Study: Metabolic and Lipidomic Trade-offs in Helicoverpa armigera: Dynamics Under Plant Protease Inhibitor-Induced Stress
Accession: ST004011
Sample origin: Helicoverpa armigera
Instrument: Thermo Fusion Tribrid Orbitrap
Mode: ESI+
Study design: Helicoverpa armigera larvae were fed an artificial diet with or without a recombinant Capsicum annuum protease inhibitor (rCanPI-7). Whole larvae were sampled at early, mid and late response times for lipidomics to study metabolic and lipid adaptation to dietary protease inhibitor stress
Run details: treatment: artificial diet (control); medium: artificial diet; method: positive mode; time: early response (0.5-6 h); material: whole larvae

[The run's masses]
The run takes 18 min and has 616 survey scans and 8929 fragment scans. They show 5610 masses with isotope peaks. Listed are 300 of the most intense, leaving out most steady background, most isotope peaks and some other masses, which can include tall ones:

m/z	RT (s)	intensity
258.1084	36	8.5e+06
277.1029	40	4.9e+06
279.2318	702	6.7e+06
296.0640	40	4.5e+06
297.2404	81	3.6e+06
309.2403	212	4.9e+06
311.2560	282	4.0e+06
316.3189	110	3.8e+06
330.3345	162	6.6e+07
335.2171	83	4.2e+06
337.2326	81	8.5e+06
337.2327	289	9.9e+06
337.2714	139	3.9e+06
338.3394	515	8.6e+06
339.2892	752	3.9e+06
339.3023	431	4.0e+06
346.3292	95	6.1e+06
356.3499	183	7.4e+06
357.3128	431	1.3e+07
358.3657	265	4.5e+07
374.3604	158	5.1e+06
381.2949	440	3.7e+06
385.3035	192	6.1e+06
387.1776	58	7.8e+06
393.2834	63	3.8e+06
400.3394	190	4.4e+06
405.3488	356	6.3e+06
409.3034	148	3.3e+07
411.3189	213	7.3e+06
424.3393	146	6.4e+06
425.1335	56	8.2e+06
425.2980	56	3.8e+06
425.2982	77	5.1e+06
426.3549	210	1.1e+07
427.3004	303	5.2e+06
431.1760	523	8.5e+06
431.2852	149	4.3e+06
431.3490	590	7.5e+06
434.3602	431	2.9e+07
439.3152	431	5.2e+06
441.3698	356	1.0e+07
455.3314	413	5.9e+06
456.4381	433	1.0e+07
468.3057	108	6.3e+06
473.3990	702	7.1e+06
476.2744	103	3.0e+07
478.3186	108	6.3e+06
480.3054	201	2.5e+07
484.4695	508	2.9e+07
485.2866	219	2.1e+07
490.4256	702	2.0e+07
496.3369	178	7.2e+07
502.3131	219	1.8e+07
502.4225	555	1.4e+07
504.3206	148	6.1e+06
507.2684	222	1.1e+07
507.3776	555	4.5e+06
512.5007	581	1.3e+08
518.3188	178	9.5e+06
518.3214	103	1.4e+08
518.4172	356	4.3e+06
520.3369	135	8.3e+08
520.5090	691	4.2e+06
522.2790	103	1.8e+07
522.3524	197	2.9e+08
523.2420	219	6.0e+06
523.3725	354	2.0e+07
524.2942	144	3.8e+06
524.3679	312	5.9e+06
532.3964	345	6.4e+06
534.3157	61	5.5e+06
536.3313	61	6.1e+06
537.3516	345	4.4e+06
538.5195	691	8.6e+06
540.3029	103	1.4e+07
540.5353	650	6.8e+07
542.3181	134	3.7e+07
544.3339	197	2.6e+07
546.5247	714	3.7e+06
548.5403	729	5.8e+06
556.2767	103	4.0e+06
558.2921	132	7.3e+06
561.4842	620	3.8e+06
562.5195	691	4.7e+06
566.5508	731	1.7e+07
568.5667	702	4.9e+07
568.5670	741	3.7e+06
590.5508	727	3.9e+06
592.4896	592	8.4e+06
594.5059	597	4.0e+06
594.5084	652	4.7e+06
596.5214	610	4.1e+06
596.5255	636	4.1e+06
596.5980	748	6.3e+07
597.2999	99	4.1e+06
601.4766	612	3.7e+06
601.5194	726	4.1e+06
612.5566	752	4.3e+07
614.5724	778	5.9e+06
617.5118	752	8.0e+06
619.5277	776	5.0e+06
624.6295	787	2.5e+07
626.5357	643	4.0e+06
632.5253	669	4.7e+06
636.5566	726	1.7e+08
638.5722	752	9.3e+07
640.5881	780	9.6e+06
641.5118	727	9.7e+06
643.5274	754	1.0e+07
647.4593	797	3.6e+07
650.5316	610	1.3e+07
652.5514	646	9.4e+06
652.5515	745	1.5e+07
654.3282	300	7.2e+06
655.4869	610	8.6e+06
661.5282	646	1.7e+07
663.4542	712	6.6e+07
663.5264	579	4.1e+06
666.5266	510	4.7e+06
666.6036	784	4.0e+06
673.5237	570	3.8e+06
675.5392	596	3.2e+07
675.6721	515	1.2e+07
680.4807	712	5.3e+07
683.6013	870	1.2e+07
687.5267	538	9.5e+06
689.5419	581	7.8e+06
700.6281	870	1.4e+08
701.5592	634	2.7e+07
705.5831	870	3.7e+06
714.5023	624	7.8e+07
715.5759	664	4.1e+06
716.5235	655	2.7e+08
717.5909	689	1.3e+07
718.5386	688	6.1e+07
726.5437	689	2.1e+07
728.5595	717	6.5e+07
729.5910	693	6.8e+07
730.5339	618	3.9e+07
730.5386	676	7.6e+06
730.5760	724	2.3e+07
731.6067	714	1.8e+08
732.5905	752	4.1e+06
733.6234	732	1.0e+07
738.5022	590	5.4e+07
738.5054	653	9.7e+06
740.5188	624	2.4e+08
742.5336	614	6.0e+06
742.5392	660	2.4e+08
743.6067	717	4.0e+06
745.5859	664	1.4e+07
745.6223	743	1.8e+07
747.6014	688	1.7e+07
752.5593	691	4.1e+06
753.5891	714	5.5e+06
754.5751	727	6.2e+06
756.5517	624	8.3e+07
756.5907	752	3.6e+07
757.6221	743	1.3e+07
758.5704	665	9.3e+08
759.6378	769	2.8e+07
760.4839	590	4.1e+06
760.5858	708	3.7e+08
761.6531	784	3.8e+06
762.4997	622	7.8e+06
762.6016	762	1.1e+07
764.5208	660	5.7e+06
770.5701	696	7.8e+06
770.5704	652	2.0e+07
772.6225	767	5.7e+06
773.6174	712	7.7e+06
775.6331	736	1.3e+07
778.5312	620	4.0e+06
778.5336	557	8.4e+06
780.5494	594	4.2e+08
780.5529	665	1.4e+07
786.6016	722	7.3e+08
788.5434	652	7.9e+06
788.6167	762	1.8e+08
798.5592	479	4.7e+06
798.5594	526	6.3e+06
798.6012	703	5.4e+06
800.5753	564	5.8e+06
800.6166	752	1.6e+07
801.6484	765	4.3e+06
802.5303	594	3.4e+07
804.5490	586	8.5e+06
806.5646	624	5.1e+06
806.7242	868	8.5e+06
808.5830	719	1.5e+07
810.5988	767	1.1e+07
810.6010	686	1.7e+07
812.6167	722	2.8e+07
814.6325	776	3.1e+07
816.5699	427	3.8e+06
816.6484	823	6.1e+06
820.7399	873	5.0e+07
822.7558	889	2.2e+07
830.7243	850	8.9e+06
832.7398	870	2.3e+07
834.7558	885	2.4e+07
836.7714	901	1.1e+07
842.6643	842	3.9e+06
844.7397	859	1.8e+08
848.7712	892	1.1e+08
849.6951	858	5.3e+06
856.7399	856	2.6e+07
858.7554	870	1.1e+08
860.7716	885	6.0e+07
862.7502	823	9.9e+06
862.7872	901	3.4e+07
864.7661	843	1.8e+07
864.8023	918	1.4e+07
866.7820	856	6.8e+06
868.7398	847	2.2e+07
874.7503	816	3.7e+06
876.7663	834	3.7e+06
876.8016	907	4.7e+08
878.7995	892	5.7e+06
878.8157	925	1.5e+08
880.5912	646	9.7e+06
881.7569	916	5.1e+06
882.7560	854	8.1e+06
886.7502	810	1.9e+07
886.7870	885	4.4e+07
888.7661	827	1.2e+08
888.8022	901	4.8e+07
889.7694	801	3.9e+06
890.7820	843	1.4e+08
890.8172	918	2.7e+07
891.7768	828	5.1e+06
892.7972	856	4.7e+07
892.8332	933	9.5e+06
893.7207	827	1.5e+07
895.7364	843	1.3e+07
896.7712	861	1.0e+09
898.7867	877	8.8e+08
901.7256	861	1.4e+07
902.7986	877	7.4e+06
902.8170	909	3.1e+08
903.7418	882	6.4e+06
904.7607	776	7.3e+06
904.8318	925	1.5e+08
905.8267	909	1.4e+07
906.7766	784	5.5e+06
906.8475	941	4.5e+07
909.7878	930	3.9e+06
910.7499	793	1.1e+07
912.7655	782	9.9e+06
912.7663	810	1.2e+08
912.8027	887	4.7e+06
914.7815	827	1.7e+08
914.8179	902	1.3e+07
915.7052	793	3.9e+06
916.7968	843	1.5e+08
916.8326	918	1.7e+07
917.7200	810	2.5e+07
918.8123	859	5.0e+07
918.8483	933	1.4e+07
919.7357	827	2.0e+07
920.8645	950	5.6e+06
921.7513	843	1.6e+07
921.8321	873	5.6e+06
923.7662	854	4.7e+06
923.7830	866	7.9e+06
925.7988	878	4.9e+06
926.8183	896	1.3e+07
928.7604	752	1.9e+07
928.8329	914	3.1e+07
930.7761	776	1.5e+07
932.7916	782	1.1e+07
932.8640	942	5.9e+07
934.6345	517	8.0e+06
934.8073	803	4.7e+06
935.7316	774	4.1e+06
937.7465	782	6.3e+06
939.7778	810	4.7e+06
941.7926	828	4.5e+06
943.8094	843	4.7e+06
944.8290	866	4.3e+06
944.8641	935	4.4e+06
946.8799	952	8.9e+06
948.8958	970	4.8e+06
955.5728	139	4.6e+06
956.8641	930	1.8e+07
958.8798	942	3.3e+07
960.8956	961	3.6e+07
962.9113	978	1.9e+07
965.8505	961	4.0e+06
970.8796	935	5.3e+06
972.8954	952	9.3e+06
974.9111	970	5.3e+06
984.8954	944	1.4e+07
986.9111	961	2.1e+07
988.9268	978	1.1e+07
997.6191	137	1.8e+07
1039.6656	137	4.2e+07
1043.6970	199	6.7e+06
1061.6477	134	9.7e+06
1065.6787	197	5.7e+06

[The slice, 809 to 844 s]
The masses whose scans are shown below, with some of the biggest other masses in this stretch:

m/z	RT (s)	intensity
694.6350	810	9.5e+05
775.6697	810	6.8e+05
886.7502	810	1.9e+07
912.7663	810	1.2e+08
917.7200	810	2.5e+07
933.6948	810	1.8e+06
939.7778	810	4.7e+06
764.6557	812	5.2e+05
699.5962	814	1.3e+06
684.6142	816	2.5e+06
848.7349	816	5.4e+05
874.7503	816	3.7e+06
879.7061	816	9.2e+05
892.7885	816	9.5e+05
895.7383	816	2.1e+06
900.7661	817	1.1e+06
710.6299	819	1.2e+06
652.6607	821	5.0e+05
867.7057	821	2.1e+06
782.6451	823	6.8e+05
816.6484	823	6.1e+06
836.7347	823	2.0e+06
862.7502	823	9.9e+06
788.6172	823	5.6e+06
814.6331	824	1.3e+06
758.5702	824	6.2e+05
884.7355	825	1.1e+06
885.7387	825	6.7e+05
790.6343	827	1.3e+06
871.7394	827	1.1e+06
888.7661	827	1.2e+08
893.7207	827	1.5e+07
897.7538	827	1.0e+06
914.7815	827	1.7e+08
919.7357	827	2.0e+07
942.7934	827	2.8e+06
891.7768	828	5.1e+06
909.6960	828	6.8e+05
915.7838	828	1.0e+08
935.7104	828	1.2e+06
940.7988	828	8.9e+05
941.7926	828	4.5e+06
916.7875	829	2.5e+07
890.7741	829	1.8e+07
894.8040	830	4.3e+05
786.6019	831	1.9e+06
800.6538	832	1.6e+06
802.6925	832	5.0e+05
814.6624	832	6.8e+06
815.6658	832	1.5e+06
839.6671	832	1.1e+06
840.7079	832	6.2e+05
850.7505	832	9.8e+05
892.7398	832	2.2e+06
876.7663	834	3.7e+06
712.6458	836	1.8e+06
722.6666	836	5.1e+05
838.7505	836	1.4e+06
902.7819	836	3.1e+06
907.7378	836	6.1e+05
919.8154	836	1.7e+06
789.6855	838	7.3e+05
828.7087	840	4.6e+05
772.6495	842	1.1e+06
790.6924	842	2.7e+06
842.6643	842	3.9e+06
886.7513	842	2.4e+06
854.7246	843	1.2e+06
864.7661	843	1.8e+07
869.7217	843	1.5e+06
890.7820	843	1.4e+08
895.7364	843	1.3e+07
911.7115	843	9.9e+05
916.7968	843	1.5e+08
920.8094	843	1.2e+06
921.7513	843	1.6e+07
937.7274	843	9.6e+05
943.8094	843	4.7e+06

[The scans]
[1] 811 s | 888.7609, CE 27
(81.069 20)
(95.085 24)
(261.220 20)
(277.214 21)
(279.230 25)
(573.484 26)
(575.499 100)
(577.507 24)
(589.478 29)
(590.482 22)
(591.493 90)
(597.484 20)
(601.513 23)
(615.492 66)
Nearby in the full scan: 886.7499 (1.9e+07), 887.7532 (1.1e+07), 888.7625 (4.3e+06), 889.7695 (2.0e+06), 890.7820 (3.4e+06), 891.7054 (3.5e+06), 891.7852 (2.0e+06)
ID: Composition C55H102NO7+; not identified further. Likely class: Glycerolipids.
Peak formulas, by exact mass: m/z 615.492 C39H67O5+; m/z 601.513 C39H69O4+; m/z 591.493 C37H67O5+; m/z 589.478 C37H65O5+; m/z 575.499 C37H67O4+; m/z 573.484 C37H65O4+; m/z 279.230 C18H31O2+; m/z 277.214 C18H29O2+; m/z 261.220 C18H29O+; m/z 95.085 C7H11+; m/z 81.069 C6H9+

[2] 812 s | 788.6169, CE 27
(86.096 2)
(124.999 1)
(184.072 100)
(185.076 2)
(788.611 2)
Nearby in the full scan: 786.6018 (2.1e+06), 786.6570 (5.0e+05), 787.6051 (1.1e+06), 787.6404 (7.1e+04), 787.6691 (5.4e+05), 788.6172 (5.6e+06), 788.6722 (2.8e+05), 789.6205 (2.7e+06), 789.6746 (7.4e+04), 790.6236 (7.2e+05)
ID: Ion C44H87NO8P+, likely [M+H]+ of C44H86NO8P; structure open. Likely class: Glycerophospholipids.
Peak formulas, by exact mass: m/z 788.611 C44H87NO8P+ (precursor); m/z 184.072 C5H15NO4P+

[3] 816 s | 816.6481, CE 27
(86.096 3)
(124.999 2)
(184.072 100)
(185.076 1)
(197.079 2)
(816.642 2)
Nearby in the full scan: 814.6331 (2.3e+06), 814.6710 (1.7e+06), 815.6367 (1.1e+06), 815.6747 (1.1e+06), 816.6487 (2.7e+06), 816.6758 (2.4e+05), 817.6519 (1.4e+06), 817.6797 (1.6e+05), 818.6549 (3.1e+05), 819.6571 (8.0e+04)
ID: PC 38:1, C46H90NO8P, [M+H]+; phosphatidylcholine by its class-specific fragments. Sum composition; the individual chains are not resolved.
Peak formulas, by exact mass: m/z 816.642 C46H91NO8P+ (precursor); m/z 184.072 C5H15NO4P+

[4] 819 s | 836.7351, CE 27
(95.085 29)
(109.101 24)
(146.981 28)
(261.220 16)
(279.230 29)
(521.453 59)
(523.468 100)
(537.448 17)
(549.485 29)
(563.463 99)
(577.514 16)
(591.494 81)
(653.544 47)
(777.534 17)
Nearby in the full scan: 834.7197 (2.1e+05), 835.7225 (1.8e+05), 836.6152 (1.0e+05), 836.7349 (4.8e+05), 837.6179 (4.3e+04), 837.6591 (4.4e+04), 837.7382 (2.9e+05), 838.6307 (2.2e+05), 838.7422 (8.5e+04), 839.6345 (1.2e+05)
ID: Composition C51H98NO7+; not identified further. Likely class: Glycerolipids.
Peak formulas, by exact mass: m/z 591.494 C37H67O5+; m/z 577.514 C37H69O4+; m/z 563.463 C35H63O5+; m/z 549.485 C35H65O4+; m/z 537.448 C33H61O5+; m/z 523.468 C33H63O4+; m/z 521.453 C33H61O4+; m/z 279.230 C18H31O2+; m/z 261.220 C18H29O+; m/z 109.101 C8H13+; m/z 95.085 C7H11+

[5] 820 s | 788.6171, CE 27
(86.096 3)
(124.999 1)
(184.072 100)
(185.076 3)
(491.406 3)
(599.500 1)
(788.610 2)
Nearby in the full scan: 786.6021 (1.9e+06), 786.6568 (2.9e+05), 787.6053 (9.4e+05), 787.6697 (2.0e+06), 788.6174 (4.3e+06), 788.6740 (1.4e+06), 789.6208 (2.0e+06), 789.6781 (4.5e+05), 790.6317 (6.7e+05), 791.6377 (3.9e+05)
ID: phosphatidylcholine; PC 36:1; C44H86NO8P; [M+H]+.
Peak formulas, by exact mass: m/z 788.610 C44H87NO8P+ (precursor); m/z 184.072 C5H15NO4P+

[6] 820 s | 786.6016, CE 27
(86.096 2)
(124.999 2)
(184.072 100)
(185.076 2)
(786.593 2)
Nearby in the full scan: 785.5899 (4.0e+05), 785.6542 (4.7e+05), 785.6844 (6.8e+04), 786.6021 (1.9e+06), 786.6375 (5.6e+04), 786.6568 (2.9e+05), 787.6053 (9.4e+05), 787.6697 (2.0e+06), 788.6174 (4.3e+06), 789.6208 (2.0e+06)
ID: Composition C44H85NO8P+; not identified further. Likely class: Glycerophospholipids.
Peak formulas, by exact mass: m/z 786.593 C44H85NO8P+ (precursor); m/z 184.072 C5H15NO4P+

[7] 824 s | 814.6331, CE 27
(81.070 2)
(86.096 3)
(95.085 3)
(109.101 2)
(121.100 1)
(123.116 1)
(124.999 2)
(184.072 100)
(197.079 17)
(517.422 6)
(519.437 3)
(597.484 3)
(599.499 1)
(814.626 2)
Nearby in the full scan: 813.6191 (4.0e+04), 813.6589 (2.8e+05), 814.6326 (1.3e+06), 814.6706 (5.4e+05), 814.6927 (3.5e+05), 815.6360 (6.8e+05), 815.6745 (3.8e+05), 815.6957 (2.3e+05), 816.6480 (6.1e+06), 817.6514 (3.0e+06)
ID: PC 38:2, C46H88NO8P, [M+H]+; phosphatidylcholine by its class-specific fragments.
Peak formulas, by exact mass: m/z 814.626 C46H89NO8P+ (precursor); m/z 517.422 C33H57O4+; m/z 197.079 C10H13O4+; m/z 184.072 C5H15NO4P+

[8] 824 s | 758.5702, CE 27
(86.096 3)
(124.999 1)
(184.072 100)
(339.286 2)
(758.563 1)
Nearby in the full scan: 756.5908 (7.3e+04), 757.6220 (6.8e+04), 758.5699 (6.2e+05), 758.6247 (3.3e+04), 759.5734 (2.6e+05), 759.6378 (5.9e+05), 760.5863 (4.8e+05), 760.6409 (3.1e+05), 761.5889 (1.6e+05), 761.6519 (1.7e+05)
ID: [M+H]+ of PC 34:2, C42H80NO8P.
Peak formulas, by exact mass: m/z 758.563 C42H81NO8P+ (precursor); m/z 184.072 C5H15NO4P+

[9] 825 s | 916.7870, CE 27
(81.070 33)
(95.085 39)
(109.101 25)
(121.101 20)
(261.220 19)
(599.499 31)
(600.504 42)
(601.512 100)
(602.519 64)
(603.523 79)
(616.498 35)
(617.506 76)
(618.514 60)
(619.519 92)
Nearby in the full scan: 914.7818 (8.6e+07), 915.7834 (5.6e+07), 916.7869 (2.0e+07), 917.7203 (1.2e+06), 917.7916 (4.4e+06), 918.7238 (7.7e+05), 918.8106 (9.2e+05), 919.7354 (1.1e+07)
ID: Composition C57H106NO7+; not identified further. Likely class: Glycerolipids.
Peak formulas, by exact mass: m/z 617.506 C39H69O5+; m/z 601.512 C39H69O4+; m/z 599.499 C39H67O4+; m/z 261.220 C18H29O+; m/z 121.101 C9H13+; m/z 109.101 C8H13+; m/z 95.085 C7H11+; m/z 81.070 C6H9+

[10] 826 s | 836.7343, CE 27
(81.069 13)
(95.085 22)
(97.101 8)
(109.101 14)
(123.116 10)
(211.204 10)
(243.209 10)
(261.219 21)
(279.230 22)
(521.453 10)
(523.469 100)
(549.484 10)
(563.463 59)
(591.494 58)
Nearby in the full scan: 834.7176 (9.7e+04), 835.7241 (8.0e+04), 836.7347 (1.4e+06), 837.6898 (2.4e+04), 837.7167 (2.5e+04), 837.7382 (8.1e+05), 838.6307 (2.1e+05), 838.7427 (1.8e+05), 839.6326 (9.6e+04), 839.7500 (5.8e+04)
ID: Best ion formula, uncertain: C51H98NO7+.
Peak formulas, by exact mass: m/z 591.494 C37H67O5+; m/z 563.463 C35H63O5+; m/z 549.484 C35H65O4+; m/z 523.469 C33H63O4+; m/z 521.453 C33H61O4+; m/z 279.230 C18H31O2+; m/z 261.219 C18H29O+; m/z 243.209 C18H27+; m/z 211.204 C14H27O+; m/z 123.116 C9H15+; m/z 109.101 C8H13+; m/z 97.101 C7H13+; m/z 95.085 C7H11+; m/z 81.069 C6H9+

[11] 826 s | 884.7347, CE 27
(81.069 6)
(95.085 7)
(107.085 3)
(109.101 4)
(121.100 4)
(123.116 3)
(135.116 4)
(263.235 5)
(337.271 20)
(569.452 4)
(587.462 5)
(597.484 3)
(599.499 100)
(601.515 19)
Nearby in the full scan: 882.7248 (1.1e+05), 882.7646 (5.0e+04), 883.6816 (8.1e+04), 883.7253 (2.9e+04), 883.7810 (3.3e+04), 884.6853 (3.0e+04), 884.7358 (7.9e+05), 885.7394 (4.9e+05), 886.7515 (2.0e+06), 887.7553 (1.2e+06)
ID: Best ion formula, uncertain: C53H99NNaO7+. This ion alone may not settle the call.
Peak formulas, by exact mass: m/z 569.452 C35H62NaO4+; m/z 135.116 C10H15+; m/z 121.100 C9H13+; m/z 95.085 C7H11+; m/z 81.069 C6H9+

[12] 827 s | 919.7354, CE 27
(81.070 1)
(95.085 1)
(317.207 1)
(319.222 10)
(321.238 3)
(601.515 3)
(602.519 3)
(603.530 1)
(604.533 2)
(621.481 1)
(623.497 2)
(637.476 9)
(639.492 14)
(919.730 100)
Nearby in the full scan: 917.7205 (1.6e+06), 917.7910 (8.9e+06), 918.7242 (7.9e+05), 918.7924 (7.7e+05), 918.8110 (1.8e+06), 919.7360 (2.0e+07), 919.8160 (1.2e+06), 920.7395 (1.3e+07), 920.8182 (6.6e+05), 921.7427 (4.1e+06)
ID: Best ion formula, uncertain: C57H100NaO7+.
Peak formulas, by exact mass: m/z 919.730 C57H100NaO7+ (precursor); m/z 95.085 C7H11+

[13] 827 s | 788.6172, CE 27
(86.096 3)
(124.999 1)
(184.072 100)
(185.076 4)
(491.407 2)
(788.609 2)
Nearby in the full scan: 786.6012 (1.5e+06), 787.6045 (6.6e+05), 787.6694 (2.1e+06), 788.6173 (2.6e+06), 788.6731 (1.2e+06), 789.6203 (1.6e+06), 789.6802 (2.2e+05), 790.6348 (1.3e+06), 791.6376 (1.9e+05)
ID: phosphatidylcholine; PC 36:1; C44H86NO8P; [M+H]+.
Peak formulas, by exact mass: m/z 788.609 C44H87NO8P+ (precursor); m/z 184.072 C5H15NO4P+

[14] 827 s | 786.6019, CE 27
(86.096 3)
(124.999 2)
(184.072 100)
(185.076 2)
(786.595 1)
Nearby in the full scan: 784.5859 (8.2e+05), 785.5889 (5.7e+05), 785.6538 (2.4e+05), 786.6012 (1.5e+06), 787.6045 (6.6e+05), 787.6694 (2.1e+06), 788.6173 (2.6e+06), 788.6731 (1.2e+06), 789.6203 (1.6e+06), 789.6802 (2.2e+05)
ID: Composition C44H85NO8P+; not identified further. Likely class: Glycerophospholipids.
Peak formulas, by exact mass: m/z 786.595 C44H85NO8P+ (precursor); m/z 184.072 C5H15NO4P+

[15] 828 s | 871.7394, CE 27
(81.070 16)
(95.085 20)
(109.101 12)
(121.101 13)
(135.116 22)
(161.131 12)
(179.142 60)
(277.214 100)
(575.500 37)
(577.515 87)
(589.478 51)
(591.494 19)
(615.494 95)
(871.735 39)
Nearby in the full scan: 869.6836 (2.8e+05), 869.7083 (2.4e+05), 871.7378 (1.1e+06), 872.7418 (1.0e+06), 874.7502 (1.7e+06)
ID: This mass peaks at the same time as that of scan 1, and the two masses fit one molecule, C55H98O7, as [M+NH4]+ there and [M+H]+ here. The ion is then C55H99O7+.
Peak formulas, by exact mass: m/z 871.735 C55H99O7+ (precursor); m/z 615.494 C39H67O5+; m/z 591.494 C37H67O5+; m/z 589.478 C37H65O5+; m/z 577.515 C37H69O4+; m/z 575.500 C37H67O4+; m/z 277.214 C18H29O2+; m/z 179.142 C12H19O+; m/z 161.131 C12H17+; m/z 135.116 C10H15+; m/z 121.101 C9H13+; m/z 109.101 C8H13+; m/z 95.085 C7H11+; m/z 81.070 C6H9+

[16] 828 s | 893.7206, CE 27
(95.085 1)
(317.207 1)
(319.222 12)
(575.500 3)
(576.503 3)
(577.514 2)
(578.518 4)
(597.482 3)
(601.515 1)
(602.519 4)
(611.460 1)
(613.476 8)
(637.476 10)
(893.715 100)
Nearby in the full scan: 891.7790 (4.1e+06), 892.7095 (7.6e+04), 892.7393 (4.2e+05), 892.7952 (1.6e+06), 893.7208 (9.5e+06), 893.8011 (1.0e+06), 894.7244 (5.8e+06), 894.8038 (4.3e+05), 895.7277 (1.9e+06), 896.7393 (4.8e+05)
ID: This mass peaks at the same time as that of scan 1, and together they fit one molecule, C55H98O7, as [M+NH4]+ there and [M+Na]+ here. So this ion is probably C55H98NaO7+.
Peak formulas, by exact mass: m/z 893.715 C55H98NaO7+ (precursor); m/z 637.476 C39H66NaO5+; m/z 319.222 C18H32NaO3+; m/z 317.207 C18H30NaO3+; m/z 95.085 C7H11+

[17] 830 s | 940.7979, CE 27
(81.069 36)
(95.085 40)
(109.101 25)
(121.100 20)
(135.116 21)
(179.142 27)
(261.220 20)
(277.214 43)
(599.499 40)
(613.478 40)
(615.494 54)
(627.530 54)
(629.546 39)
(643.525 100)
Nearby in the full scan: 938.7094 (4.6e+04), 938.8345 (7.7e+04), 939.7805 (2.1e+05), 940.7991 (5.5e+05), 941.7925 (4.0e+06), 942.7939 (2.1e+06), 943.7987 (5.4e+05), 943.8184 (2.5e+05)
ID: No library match. No formula scored well. By mass alone: 135.116 C10H15+, 121.100 C9H13+, 109.101 C8H13+, 95.085 C7H11+, 81.069 C6H9+.

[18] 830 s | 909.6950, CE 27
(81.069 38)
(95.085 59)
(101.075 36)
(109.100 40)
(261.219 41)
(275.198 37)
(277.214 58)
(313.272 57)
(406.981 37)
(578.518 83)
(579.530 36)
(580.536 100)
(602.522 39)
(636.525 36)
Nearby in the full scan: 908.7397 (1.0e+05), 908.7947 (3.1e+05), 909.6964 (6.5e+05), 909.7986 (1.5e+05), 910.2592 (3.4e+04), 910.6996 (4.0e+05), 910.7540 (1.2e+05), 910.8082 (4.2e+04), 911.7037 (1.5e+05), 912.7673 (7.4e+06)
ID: This mass peaks at the same time as that of scan 1, and the two masses fit one molecule, C55H98O7, as [M+NH4]+ there and [M+K]+ here. The ion is then C55H98KO7+.
Peak formulas, by exact mass: m/z 579.530 C37H71O4+; m/z 313.272 C19H37O3+; m/z 277.214 C18H29O2+; m/z 275.198 C18H27O2+; m/z 261.219 C18H29O+; m/z 109.100 C8H13+; m/z 95.085 C7H11+; m/z 81.069 C6H9+

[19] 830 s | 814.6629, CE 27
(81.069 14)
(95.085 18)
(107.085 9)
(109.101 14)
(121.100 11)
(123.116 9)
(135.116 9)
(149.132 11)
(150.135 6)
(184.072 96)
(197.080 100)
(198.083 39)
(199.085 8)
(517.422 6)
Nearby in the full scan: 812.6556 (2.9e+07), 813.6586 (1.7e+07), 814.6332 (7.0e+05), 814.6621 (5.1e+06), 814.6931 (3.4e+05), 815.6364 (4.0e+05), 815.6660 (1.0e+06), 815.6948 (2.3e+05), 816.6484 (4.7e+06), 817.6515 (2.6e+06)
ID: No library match. No formula scored well. By mass alone: 149.132 C11H17+, 135.116 C10H15+, 123.116 C9H15+, 121.100 C9H13+, 109.101 C8H13+, 107.085 C8H11+, 95.085 C7H11+, 81.069 C6H9+.

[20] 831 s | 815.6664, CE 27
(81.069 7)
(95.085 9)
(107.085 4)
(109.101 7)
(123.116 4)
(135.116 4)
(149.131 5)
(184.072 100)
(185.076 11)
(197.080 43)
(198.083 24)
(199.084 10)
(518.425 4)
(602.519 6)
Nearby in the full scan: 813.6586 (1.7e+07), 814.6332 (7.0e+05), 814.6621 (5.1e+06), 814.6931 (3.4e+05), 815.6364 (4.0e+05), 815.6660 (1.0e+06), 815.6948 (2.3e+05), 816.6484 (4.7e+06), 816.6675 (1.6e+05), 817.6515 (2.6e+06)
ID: Tentatively the lipid PC O-38:3 (C46H88NO7P, [M+NH4]+). This ion alone may not settle the call.
Peak formulas, by exact mass: m/z 197.080 C10H13O4+; m/z 184.072 C5H15NO4P+; m/z 149.131 C11H17+; m/z 135.116 C10H15+; m/z 123.116 C9H15+; m/z 109.101 C8H13+; m/z 95.085 C7H11+; m/z 81.069 C6H9+

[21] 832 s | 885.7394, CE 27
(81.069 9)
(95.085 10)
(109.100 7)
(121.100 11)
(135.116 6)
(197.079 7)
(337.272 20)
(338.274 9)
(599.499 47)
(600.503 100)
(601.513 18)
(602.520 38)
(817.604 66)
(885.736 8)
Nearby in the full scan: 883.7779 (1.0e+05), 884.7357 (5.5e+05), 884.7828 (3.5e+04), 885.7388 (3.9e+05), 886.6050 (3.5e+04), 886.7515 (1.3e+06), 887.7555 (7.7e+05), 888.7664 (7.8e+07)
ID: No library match. No formula scored well. By mass alone: 109.100 C8H13+, 81.069 C6H9+.

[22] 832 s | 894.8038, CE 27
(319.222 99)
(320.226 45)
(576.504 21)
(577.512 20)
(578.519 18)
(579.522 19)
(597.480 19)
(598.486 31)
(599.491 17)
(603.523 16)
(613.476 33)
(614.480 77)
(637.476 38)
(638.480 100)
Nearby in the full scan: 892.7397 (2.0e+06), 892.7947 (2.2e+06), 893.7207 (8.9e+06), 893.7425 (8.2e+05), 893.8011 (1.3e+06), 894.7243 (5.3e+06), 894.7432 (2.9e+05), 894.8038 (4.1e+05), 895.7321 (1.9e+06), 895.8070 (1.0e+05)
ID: Best ion formula, uncertain: C55H106NO7+. The selected precursor is its M+2 isotope peak. The spectrum may be mixed.

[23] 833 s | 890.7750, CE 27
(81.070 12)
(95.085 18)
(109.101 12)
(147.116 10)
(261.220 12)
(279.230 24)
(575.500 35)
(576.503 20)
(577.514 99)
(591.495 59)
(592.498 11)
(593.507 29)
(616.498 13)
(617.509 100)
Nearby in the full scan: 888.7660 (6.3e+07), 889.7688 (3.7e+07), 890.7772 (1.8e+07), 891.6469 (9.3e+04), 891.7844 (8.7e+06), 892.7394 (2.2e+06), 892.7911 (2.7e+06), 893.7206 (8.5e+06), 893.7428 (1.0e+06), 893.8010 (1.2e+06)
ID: Best ion formula, uncertain: C55H104NO7+.
Peak formulas, by exact mass: m/z 617.509 C39H69O5+; m/z 593.507 C37H69O5+; m/z 591.495 C37H67O5+; m/z 577.514 C37H69O4+; m/z 575.500 C37H67O4+; m/z 279.230 C18H31O2+; m/z 261.220 C18H29O+; m/z 147.116 C11H15+; m/z 109.101 C8H13+; m/z 95.085 C7H11+; m/z 81.070 C6H9+

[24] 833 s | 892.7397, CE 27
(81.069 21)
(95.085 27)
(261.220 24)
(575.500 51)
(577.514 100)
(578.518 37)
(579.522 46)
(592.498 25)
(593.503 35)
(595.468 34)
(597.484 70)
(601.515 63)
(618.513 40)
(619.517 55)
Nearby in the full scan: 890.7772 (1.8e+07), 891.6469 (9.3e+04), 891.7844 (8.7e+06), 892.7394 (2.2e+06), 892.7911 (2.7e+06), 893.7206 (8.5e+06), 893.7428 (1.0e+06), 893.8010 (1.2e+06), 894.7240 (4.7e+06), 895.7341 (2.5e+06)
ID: Composition C57H98NO6+; not identified further. Likely class: Glycerolipids.
Peak formulas, by exact mass: m/z 601.515 C39H69O4+; m/z 597.484 C39H65O4+; m/z 595.468 C39H63O4+; m/z 577.514 C37H69O4+; m/z 575.500 C37H67O4+; m/z 261.220 C18H29O+; m/z 95.085 C7H11+; m/z 81.069 C6H9+

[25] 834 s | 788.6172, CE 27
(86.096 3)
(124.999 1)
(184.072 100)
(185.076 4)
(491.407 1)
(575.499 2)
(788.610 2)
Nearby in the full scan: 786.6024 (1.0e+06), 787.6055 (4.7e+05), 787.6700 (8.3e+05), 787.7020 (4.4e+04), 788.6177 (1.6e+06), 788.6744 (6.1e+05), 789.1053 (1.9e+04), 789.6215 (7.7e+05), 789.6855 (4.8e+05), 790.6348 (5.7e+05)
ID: Lipid: PC 36:1 (C44H86NO8P, [M+H]+). Sum composition; the individual chains are not resolved.
Peak formulas, by exact mass: m/z 788.610 C44H87NO8P+ (precursor); m/z 184.072 C5H15NO4P+

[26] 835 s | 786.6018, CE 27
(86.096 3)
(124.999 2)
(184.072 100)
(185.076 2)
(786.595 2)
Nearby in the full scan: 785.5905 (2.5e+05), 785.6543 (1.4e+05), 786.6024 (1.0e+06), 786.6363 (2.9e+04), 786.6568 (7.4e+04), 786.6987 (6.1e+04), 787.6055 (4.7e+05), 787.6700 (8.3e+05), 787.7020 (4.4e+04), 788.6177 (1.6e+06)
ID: Composition C44H85NO8P+; not identified further. Likely class: Glycerophospholipids.
Peak formulas, by exact mass: m/z 786.595 C44H85NO8P+ (precursor); m/z 184.072 C5H15NO4P+

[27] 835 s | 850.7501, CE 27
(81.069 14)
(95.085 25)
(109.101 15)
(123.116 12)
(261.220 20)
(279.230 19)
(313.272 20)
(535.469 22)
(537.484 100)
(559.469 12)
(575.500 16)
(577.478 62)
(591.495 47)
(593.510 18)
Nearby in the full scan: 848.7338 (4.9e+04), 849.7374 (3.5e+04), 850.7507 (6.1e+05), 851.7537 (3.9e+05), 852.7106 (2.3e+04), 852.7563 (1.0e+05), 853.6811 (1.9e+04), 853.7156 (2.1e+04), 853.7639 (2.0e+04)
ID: Best ion formula, uncertain: C52H100NO7+.
Peak formulas, by exact mass: m/z 593.510 C37H69O5+; m/z 591.495 C37H67O5+; m/z 577.478 C36H65O5+; m/z 575.500 C37H67O4+; m/z 537.484 C34H65O4+; m/z 535.469 C34H63O4+; m/z 313.272 C19H37O3+; m/z 279.230 C18H31O2+; m/z 261.220 C18H29O+; m/z 123.116 C9H15+; m/z 109.101 C8H13+; m/z 95.085 C7H11+; m/z 81.069 C6H9+

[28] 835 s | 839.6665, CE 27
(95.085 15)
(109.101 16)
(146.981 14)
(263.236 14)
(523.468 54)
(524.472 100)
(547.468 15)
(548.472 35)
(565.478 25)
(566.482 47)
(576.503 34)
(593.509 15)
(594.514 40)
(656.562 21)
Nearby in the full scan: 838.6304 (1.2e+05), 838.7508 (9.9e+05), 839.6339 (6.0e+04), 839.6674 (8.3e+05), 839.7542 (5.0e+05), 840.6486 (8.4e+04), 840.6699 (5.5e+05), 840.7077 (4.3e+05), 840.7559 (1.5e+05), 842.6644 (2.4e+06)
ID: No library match. No formula scored well. By mass alone: 109.101 C8H13+, 95.085 C7H11+.

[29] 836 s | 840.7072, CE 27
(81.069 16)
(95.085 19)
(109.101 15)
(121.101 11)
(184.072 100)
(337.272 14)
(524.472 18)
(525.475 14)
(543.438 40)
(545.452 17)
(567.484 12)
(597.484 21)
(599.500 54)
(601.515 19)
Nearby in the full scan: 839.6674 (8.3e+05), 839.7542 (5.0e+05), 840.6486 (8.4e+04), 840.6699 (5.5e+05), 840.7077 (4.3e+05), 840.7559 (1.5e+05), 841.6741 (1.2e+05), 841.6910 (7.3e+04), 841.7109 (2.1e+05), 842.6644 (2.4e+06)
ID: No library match. No formula scored well. By mass alone: 121.101 C9H13+, 109.101 C8H13+, 95.085 C7H11+, 81.069 C6H9+. The spectrum may be mixed.

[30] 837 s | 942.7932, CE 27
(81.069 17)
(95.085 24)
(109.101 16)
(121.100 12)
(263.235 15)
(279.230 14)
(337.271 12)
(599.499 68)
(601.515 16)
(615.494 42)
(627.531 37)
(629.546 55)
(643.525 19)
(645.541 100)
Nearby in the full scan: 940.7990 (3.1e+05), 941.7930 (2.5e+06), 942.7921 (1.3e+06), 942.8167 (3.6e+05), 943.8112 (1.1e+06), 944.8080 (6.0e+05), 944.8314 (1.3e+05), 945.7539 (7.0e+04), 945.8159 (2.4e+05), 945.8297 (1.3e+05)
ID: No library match. No formula scored well. By mass alone: 121.100 C9H13+, 109.101 C8H13+, 95.085 C7H11+, 81.069 C6H9+.

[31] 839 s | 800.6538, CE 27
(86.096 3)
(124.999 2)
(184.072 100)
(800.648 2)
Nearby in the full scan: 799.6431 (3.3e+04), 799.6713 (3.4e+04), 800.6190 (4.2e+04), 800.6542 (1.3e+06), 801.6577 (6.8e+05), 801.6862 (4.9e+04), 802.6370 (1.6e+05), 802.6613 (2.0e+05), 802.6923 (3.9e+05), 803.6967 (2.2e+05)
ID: Likely the lipid PC O-38:2 (C46H90NO7P, [M+H]+).
Peak formulas, by exact mass: m/z 800.648 C46H91NO7P+ (precursor); m/z 184.072 C5H15NO4P+

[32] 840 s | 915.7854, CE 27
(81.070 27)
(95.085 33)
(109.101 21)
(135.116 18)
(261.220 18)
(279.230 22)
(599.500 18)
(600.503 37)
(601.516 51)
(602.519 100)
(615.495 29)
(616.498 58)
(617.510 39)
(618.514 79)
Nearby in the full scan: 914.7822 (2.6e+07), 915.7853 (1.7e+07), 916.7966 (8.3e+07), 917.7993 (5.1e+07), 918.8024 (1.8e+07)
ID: Best ion formula, uncertain: C57H104NO7+.

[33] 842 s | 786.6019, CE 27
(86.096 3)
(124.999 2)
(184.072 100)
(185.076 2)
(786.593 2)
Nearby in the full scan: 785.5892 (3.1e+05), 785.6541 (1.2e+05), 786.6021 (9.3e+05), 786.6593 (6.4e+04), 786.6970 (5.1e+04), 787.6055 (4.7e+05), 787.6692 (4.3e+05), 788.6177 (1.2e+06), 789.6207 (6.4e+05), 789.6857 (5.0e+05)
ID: Composition C44H85NO8P+; not identified further.
Peak formulas, by exact mass: m/z 786.593 C44H85NO8P+ (precursor); m/z 184.072 C5H15NO4P+

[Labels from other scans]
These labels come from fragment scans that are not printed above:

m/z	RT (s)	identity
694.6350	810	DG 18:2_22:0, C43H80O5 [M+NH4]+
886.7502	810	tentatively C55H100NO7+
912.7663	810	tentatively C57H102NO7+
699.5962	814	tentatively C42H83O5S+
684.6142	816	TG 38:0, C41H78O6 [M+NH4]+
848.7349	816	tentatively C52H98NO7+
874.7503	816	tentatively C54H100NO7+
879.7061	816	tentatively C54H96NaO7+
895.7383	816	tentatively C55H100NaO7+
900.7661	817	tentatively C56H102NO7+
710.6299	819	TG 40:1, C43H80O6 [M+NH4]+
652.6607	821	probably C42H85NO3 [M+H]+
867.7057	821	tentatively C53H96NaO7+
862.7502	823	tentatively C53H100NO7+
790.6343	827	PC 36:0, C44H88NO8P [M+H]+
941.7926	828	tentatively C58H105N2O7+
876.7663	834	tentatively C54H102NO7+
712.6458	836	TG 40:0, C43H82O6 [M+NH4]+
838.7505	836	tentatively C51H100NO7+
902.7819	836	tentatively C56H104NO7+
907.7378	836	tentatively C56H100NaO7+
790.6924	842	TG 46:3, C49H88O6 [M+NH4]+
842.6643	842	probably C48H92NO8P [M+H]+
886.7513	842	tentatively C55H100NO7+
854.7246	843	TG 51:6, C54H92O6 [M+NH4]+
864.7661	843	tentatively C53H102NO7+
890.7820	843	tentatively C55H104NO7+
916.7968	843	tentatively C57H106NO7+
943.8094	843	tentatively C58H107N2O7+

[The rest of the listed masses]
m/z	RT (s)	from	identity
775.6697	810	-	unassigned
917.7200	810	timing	probably [M+Na]+ of the molecule that gives 912.7663 (tentatively C57H98O7)
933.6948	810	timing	probably [M+K]+ of the molecule that gives 912.7663 (tentatively C57H98O7)
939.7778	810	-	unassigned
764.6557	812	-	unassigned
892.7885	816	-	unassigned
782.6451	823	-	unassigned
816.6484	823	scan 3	PC 38:1, C46H90NO8P [M+H]+
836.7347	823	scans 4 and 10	C51H98NO7+
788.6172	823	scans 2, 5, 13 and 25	PC 36:1, C44H86NO8P [M+H]+
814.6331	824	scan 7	PC 38:2, C46H88NO8P [M+H]+
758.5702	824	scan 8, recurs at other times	PC 34:2, C42H80NO8P [M+H]+ (perhaps background, or a peak's tail)
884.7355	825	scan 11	tentatively C53H99NNaO7+
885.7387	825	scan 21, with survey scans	probably an isotope peak of 884.7355
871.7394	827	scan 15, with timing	probably [M+H]+ of the molecule that gives 888.7661 (C55H98O7)
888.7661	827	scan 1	C55H102NO7+, which with 871.7394, 893.7207 and 909.6960 fits [M+NH4]+ of C55H98O7
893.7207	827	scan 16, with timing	probably [M+Na]+ of the molecule that gives 888.7661 (C55H98O7)
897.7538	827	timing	probably [M+H]+ of the molecule that gives 919.7357 (tentatively C57H100O7)
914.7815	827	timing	probably [M+NH4]+ of the molecule that gives 919.7357 (tentatively C57H100O7)
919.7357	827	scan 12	tentatively C57H100NaO7+, which with 897.7538, 914.7815 and 935.7104 fits [M+Na]+ of C57H100O7
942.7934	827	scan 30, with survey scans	probably an isotope peak of 941.7926
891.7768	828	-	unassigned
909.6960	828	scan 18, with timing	probably [M+K]+ of the molecule that gives 888.7661 (C55H98O7)
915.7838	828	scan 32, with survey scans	probably an isotope peak of 914.7815
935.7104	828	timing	probably [M+K]+ of the molecule that gives 919.7357 (tentatively C57H100O7)
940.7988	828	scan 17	unassigned
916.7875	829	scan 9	C57H106NO7+
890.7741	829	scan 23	tentatively C55H104NO7+
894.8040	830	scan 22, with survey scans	probably an isotope peak of 893.8007
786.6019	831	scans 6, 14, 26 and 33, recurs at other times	C44H85NO8P+ (perhaps background, or a peak's tail)
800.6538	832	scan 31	likely PC O-38:2, C46H90NO7P [M+H]+
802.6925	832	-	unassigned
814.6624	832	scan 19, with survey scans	probably an isotope peak of 812.6558
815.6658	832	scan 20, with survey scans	probably an isotope peak of 812.6558, and not the ion that its scan alone suggests
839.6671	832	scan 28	unassigned
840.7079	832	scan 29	unassigned
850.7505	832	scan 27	tentatively C52H100NO7+
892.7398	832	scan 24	C57H98NO6+
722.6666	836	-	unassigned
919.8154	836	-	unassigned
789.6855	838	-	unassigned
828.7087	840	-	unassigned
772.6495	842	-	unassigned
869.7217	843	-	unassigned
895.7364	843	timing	probably [M+Na]+ of the molecule that gives 890.7820 (tentatively C55H100O7)
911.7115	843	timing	probably [M+K]+ of the molecule that gives 890.7820 (tentatively C55H100O7)
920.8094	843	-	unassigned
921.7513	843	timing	probably [M+Na]+ of the molecule that gives 916.7968 (tentatively C57H102O7)
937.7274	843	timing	probably [M+K]+ of the molecule that gives 916.7968 (tentatively C57H102O7)

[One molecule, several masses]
- At 810 s, 3 masses probably come from one molecule, C57H98O7: 912.7663 [M+NH4]+, 917.7200 [M+Na]+ and 933.6948 [M+K]+.
- At 827 s, 4 masses probably come from one molecule, C55H98O7: 888.7661 [M+NH4]+, 871.7394 [M+H]+, 893.7207 [M+Na]+ and 909.6960 [M+K]+.
- At 827 s, 4 masses probably come from one molecule, C57H100O7: 919.7357 [M+Na]+, 897.7538 [M+H]+, 914.7815 [M+NH4]+ and 935.7104 [M+K]+.
- At 843 s, 3 masses probably come from one molecule, C57H102O7: 916.7968 [M+NH4]+, 921.7513 [M+Na]+ and 937.7274 [M+K]+.
- At 843 s, 3 masses probably come from one molecule, C55H100O7: 890.7820 [M+NH4]+, 895.7364 [M+Na]+ and 911.7115 [M+K]+.